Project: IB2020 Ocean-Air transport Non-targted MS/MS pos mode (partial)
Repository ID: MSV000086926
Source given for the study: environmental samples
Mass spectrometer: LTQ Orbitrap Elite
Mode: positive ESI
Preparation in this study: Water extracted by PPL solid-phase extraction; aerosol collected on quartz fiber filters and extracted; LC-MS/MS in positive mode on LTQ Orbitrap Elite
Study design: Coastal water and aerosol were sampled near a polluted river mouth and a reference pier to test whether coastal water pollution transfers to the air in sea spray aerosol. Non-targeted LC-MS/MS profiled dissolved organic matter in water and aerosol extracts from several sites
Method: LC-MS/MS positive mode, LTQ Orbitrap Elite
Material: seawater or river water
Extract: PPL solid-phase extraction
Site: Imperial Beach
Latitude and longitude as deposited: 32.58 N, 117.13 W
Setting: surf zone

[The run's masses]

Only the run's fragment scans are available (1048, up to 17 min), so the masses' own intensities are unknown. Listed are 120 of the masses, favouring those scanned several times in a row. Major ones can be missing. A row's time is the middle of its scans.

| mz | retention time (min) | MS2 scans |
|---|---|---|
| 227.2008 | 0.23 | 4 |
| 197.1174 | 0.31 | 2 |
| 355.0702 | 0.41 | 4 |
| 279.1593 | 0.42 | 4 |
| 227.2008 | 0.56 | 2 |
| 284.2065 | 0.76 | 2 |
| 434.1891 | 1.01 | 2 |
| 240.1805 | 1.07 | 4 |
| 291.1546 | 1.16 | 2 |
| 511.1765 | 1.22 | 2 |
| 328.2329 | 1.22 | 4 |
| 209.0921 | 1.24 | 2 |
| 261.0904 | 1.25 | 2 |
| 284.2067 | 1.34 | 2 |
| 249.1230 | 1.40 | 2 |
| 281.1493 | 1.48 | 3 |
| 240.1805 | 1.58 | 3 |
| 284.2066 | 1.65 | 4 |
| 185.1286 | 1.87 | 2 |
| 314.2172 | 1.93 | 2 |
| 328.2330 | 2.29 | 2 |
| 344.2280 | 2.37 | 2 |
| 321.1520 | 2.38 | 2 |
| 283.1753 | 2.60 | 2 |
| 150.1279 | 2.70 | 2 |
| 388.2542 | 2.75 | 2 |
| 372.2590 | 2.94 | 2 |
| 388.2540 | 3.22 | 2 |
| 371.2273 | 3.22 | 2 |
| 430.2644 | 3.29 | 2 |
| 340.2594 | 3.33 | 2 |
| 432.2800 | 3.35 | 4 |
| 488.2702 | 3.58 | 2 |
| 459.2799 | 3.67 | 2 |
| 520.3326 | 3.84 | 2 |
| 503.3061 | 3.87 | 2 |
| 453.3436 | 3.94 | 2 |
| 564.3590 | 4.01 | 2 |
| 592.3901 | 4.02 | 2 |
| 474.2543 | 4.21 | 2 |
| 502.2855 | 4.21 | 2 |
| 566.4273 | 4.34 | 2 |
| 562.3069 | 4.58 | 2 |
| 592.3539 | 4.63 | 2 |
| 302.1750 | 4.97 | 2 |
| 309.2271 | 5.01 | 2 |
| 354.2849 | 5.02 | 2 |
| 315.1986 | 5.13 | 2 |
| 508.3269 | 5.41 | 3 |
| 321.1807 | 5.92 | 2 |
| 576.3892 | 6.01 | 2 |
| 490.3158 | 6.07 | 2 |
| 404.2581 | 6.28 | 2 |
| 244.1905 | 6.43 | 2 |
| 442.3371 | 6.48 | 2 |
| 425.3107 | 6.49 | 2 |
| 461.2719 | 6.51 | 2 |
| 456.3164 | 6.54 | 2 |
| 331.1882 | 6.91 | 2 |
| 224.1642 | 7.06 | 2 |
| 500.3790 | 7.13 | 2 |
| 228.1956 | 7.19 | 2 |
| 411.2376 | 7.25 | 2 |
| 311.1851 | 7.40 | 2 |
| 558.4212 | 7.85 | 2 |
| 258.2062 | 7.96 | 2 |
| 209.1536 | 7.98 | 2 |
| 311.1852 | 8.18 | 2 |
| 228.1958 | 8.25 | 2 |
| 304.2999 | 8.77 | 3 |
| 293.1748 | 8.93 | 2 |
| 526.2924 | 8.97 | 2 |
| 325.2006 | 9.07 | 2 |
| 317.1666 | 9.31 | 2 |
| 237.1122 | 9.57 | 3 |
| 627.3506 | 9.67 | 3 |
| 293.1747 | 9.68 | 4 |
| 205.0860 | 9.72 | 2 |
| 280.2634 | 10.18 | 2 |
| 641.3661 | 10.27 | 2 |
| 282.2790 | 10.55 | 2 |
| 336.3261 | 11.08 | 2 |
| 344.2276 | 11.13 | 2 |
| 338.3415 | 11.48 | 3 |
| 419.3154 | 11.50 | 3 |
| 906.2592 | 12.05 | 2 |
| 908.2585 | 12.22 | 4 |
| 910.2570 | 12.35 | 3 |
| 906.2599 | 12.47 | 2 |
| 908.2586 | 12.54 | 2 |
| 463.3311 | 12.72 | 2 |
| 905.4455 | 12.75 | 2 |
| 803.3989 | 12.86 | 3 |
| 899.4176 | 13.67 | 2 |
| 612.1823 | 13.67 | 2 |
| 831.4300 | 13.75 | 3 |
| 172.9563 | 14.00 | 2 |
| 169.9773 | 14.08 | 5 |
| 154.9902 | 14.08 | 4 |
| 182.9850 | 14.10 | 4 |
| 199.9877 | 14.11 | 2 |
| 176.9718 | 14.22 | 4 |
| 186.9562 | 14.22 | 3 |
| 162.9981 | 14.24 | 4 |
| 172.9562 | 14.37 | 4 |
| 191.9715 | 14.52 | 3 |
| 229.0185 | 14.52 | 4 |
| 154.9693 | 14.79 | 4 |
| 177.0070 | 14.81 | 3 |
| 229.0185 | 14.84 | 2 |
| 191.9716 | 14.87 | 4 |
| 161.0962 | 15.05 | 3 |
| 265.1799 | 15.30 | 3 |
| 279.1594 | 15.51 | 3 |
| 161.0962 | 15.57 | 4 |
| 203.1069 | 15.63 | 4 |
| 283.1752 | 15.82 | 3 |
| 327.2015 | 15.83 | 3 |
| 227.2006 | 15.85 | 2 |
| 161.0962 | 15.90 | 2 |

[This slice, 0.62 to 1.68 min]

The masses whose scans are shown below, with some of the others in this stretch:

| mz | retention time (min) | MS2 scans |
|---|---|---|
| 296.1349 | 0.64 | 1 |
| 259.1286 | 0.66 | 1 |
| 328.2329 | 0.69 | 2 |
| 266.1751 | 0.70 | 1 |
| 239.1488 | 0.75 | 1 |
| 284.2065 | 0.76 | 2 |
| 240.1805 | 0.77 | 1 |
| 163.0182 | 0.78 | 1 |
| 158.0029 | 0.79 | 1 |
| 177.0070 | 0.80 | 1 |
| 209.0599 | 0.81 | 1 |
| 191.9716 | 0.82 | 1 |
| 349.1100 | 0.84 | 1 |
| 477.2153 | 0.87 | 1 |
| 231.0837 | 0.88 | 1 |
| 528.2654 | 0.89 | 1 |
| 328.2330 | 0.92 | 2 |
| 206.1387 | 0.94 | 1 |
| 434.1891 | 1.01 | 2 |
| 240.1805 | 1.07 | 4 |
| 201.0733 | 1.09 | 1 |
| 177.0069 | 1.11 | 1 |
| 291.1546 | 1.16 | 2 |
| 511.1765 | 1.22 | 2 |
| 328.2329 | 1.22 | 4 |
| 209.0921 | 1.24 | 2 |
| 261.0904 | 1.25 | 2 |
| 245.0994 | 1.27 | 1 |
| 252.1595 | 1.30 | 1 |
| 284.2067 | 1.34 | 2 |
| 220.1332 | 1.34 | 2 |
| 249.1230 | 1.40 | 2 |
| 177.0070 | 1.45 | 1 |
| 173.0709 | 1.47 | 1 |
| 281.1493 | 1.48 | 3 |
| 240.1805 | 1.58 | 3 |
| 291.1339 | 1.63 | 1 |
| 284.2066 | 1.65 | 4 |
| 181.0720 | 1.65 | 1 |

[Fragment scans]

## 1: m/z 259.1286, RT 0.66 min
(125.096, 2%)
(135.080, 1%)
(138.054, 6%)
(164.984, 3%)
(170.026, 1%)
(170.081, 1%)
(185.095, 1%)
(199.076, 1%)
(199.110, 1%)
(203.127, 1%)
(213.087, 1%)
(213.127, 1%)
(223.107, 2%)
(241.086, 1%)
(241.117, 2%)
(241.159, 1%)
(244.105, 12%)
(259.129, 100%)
Ion C11H19N2O5+, likely [M+H]+ of C11H18N2O5; structure open. Class: Carboxylic acids and derivatives.
Structure candidates for C11H18N2O5 [M+H]+, most likely first: 10% aplysiapalythine C, CN=C1CC(O)(CO)CC(NCC(=O)O)=C1OC; 90% other
Peak formulas, by exact mass: 125.096 C8H13O+; 135.080 C9H11O+; 138.054 C7H8NO2+; 170.081 C8H12NO3+; 203.127 C10H19O4+; 223.107 C11H15N2O3+; 241.117 C11H17N2O4+; 244.105 C10H16N2O5+•; 259.129 C11H19N2O5+ (precursor)

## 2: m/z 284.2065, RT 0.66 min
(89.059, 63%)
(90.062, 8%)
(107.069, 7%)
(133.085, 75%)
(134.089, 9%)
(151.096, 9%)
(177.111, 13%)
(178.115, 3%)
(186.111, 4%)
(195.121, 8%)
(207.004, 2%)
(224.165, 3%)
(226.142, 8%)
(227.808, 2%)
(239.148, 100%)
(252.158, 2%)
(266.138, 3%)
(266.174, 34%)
Tentatively 3,6,9,12,15-Pentaoxaheptadecan-1-ol, CCOCCOCCOCCOCCOCCO (C12H26O6, [M+NH4]+). Class: Organooxygen compounds.
Structure candidates for C12H26O6 [M+NH4]+, most likely first: 53% 3,6,9,12,15-Pentaoxaheptadecan-1-ol, CCOCCOCCOCCOCCOCCO; 47% other
Peak formulas, by exact mass: 89.059 C4H9O2+; 107.069 C4H11O3+; 133.085 C6H13O3+; 151.096 C6H15O4+; 195.121 C8H19O5+; 239.148 C10H23O6+

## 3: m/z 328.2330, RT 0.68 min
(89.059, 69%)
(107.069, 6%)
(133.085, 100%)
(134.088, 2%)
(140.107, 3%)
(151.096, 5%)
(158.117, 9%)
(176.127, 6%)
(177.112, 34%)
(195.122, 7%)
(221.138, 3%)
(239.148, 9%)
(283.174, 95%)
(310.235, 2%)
Ion C14H34NO7+, likely [M+NH4]+ of C14H30O7; structure open. Class: Organooxygen compounds.
Structure candidates for C14H30O7 [M+NH4]+, most likely first: 37% CCOCCOCCOCCOCCOCCOCCO; 63% other
Peak formulas, by exact mass: 89.059 C4H9O2+; 107.069 C4H11O3+; 133.085 C6H13O3+; 151.096 C6H15O4+; 158.117 C8H16NO2+; 176.127 C8H18NO3+; 177.112 C8H17O4+; 195.122 C8H19O5+; 239.148 C10H23O6+; 283.174 C12H27O7+

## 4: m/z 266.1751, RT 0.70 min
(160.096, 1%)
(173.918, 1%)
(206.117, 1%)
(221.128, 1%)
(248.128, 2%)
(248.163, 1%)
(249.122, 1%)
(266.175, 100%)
Tentative composition C15H24NO3+.

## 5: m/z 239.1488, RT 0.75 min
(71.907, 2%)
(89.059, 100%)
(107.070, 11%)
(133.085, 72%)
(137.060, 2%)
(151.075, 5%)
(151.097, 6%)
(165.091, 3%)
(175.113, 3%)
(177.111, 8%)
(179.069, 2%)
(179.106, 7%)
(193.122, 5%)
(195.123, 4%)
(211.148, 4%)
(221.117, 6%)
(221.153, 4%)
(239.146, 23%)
[M+H]+ of C10H22O6; probably pentaethylene glycol, OCCOCCOCCOCCOCCO or a near isomer. Class: Organooxygen compounds.
Structure candidates for C10H22O6 [M+H]+, most likely first: 49% pentaethylene glycol, OCCOCCOCCOCCOCCO; 51% other
Peak formulas, by exact mass: 89.059 C4H9O2+; 107.070 C4H11O3+; 133.085 C6H13O3+; 151.075 C9H11O2+; 151.097 C6H15O4+; 177.111 C8H17O4+; 195.123 C8H19O5+; 239.146 C10H23O6+ (precursor)

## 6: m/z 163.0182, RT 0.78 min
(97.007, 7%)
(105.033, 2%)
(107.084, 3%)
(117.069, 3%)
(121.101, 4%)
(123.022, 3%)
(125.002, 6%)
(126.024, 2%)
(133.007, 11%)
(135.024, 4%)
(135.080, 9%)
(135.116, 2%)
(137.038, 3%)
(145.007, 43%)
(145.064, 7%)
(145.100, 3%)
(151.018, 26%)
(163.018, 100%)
Reads as calcium adduct ion (CaC6H7N2O+).

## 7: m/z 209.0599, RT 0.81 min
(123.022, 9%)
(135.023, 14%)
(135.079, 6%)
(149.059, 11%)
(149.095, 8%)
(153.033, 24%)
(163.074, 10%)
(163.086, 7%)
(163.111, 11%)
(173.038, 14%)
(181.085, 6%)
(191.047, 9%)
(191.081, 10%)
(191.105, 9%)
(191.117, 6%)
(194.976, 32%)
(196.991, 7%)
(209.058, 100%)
Neutral losses: 2 H2O to 173.038.

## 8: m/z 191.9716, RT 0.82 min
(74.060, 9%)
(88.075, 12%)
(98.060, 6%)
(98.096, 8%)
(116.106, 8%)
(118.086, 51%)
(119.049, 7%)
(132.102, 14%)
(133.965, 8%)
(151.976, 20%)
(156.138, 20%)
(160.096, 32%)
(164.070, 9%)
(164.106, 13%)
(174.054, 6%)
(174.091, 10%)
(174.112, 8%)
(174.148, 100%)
Reads as inorganic or metal-containing ion. This scan alone may not settle the call.

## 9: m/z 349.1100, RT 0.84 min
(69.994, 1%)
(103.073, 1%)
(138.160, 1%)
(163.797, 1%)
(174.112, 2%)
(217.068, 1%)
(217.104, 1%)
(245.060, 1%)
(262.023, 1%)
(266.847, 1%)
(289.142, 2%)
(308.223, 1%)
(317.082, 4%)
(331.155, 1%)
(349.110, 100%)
Neutral losses: CH4O to 317.082, C5H8O4 to 217.068. Small ions: 174.112 C8H16NO3+.

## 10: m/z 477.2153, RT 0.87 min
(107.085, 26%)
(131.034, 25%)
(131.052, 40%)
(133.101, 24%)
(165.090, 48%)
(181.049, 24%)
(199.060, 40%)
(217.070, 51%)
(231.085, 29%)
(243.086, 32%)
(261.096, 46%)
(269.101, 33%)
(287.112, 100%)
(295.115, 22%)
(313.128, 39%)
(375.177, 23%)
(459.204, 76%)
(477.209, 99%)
Formula candidates: C22H37O9S+ 0.16. Neutral losses: H2O to 459.204. Small ions: 133.101 C10H13+, 107.085 C8H11+.

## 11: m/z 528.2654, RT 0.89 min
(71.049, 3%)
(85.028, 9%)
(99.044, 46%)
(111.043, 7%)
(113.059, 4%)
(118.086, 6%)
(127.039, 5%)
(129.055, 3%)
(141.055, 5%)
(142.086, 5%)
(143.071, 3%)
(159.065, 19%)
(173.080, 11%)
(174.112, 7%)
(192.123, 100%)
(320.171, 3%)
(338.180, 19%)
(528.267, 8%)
Ion C22H42NO13+, likely [M+H]+ of C22H41NO13; structure open. Class: Organooxygen compounds.
Peak formulas, by exact mass: 85.028 C4H5O2+; 99.044 C5H7O2+; 111.043 C6H7O2+; 113.059 C6H9O2+; 118.086 C5H12NO2+; 127.039 C6H7O3+; 141.055 C7H9O3+; 142.086 C7H12NO2+; 159.065 C7H11O4+; 173.080 C8H13O4+; 174.112 C8H16NO3+; 192.123 C8H18NO4+; 338.180 C14H28NO8+; 528.267 C22H42NO13+ (precursor)

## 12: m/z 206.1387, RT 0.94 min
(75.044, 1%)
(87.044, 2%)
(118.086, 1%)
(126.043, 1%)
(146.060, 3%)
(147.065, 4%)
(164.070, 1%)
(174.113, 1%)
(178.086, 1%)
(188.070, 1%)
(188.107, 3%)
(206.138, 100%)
Tentative composition C9H20NO4+.

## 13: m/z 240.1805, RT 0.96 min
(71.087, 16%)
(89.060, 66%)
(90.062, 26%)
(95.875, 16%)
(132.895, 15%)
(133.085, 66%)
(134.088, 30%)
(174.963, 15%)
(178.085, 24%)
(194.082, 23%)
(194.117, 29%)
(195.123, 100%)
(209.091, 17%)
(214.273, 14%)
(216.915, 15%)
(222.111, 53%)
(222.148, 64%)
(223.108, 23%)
Composition C10H26NO5+; not identified further. This scan alone may not settle the call.

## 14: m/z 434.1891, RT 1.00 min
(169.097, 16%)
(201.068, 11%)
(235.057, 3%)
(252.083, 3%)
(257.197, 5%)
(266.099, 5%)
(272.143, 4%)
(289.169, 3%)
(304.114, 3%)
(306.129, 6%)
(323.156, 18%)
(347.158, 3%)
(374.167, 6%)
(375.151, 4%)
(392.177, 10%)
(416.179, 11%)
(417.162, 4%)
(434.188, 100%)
Formula candidates: C25H28N3O2S+ 0.66; C19H29N3NaO7+ 0.23. If right, neutral C25H27N3O2S, [M+H]+. Assuming C25H28N3O2S+: peaks explained: 417.162 C25H25N2O2S+, 416.179 C25H26N3OS+, 392.177 C23H26N3OS+, 375.151 C23H23N2OS+, 374.167 C23H24N3S+, 323.156 C20H23N2S+, 306.129 C20H20NS+, 304.114 C20H18NS+, 289.169 C20H21N2+, 272.143 C20H18N+, 266.099 C17H16NS+, 252.083 C16H14NS+, 235.057 C16H11S+, 169.097 C8H13N2O2+. Neutral losses: NH3 to 417.162, C2H2O to 392.177, C2H4O2 to 374.167.

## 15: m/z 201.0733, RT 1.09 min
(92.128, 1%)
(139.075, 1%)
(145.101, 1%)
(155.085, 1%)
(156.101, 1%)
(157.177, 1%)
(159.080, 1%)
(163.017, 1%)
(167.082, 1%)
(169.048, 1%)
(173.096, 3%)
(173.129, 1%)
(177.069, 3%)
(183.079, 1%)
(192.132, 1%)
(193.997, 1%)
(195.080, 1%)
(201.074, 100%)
Neutral losses: CH4O to 169.048. Small ions: 155.085 C12H11+.

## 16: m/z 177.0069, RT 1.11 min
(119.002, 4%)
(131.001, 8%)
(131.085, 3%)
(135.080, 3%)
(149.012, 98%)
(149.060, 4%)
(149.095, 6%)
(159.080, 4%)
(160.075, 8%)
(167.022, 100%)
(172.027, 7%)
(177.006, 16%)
Reads as metal adduct ion.

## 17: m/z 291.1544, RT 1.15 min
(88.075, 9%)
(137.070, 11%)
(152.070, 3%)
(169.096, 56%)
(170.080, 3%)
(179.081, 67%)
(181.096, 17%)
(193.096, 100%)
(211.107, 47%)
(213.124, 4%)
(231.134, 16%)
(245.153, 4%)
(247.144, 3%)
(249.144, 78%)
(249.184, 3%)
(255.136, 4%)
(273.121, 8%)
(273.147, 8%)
Ion C12H23N2O6+, likely [M+H]+ of C12H22N2O6; structure open.
Peak formulas, by exact mass: 88.075 C4H10NO+; 137.070 C7H9N2O+; 169.096 C8H13N2O2+; 179.081 C9H11N2O2+; 181.096 C9H13N2O2+; 193.096 C10H13N2O2+; 211.107 C10H15N2O3+; 231.134 C10H19N2O4+; 249.144 C10H21N2O5+

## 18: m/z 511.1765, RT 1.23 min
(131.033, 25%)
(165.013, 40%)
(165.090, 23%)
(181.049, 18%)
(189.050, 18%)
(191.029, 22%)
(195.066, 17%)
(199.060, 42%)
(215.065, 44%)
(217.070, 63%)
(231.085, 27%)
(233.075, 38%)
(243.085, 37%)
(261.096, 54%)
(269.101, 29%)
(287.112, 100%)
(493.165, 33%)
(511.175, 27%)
Neutral losses: H2O to 493.165. Small ions: 131.033 C5H7O4+.

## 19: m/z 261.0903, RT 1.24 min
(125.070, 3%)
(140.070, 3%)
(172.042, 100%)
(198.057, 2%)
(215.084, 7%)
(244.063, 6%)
Ion C10H17N2O4S+, likely [M+H]+ of C10H16N2O4S; structure open. Class: Carboxylic acids and derivatives.
Peak formulas, by exact mass: 172.042 C7H10NO2S+; 215.084 C9H15N2O2S+; 244.063 C10H14NO4S+

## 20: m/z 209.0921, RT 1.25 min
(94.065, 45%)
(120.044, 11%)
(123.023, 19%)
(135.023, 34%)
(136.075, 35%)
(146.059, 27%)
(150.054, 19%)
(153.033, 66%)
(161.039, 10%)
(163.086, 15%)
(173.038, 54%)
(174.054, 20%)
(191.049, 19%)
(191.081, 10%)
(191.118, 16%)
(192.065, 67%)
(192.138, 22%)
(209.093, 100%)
Composition C10H13N2O3+; not identified further.

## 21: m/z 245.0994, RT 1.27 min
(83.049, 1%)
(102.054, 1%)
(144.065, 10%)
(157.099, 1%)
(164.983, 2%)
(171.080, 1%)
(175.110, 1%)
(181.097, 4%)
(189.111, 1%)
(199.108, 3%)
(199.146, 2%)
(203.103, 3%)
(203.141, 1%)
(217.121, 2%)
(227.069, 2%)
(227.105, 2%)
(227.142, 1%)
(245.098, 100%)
Tentative composition C9H18NaO6+. The call may need more than this one scan.

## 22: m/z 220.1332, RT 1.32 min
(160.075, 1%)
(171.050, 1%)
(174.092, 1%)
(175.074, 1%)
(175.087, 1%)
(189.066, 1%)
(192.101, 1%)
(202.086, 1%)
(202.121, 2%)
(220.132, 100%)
Composition C13H18NO2+; not identified further.
Peak formulas, by exact mass: 160.075 C10H10NO+; 174.092 C11H12NO+; 192.101 C11H14NO2+; 202.121 C13H16NO+; 220.132 C13H18NO2+ (precursor)

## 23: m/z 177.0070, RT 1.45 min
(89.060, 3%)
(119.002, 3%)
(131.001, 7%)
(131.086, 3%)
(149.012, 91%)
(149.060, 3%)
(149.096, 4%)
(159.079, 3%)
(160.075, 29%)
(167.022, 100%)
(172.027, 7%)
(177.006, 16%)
Reads as metal adduct ion.

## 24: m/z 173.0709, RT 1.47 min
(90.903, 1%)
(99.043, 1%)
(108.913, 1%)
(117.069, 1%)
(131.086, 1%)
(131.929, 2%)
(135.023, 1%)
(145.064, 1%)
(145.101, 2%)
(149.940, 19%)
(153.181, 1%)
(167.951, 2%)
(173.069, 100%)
Unknown.

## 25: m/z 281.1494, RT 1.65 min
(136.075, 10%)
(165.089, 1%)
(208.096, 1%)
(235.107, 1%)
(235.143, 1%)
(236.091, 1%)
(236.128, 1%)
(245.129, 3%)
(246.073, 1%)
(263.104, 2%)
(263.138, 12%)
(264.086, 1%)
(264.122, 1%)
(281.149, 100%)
Tentative composition C14H21N2O4+.
Peak formulas, by exact mass: 136.075 C8H10NO+; 208.096 C11H14NO3+; 235.107 C12H15N2O3+; 235.143 C13H19N2O2+; 236.091 C12H14NO4+; 236.128 C13H18NO3+; 263.138 C14H19N2O3+; 264.122 C14H18NO4+; 281.149 C14H21N2O4+ (precursor)

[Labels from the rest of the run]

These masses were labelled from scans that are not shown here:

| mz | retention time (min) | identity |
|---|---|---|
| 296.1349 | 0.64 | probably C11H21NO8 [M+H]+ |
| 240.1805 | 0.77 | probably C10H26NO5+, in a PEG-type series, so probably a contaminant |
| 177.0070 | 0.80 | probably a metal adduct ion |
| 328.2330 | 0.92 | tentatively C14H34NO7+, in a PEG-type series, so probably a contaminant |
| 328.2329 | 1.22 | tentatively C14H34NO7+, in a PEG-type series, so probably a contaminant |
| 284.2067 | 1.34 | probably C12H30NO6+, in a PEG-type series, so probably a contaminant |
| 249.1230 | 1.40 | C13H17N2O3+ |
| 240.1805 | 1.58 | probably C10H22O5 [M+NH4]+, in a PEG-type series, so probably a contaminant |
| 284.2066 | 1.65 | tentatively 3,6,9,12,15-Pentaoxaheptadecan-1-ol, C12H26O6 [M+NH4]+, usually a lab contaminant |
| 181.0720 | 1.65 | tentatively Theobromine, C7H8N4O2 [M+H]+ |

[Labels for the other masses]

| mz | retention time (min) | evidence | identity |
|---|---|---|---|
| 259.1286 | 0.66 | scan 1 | probably C11H18N2O5 [M+H]+ |
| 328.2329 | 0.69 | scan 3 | probably C14H30O7 [M+NH4]+, in a PEG-type series, so probably a contaminant |
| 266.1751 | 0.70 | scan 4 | tentatively C15H24NO3+ |
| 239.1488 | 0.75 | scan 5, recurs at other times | likely pentaethylene glycol or an isomer, C10H22O6 [M+H]+, usually a lab contaminant (perhaps background, or a peak's tail) |
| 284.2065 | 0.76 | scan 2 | tentatively 3,6,9,12,15-Pentaoxaheptadecan-1-ol, C12H26O6 [M+NH4]+, usually a lab contaminant |
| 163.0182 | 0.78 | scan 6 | probably a calcium adduct ion |
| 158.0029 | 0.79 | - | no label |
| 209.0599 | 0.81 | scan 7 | no label |
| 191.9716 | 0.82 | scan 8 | probably an inorganic or metal-containing ion |
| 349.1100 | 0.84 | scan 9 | no label |
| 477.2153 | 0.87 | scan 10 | no label |
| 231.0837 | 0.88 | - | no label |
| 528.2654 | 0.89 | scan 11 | probably C22H41NO13 [M+H]+ |
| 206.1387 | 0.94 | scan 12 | tentatively C9H20NO4+ |
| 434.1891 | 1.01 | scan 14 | no label |
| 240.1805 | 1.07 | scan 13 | probably C10H26NO5+, in a PEG-type series, so probably a contaminant |
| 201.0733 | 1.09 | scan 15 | no label |
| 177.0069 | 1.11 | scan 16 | probably a metal adduct ion |
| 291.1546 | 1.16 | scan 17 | probably C12H22N2O6 [M+H]+ |
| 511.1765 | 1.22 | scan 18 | no label |
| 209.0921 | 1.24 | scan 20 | probably C10H13N2O3+ |
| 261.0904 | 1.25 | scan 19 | probably C10H16N2O4S [M+H]+ |
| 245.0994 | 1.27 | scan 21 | tentatively C9H18NaO6+ |
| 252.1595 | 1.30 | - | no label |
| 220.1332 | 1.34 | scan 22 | C13H18NO2+ |
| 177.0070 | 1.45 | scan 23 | probably a metal adduct ion |
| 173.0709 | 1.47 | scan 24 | no label |
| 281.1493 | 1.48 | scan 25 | tentatively C14H21N2O4+ |
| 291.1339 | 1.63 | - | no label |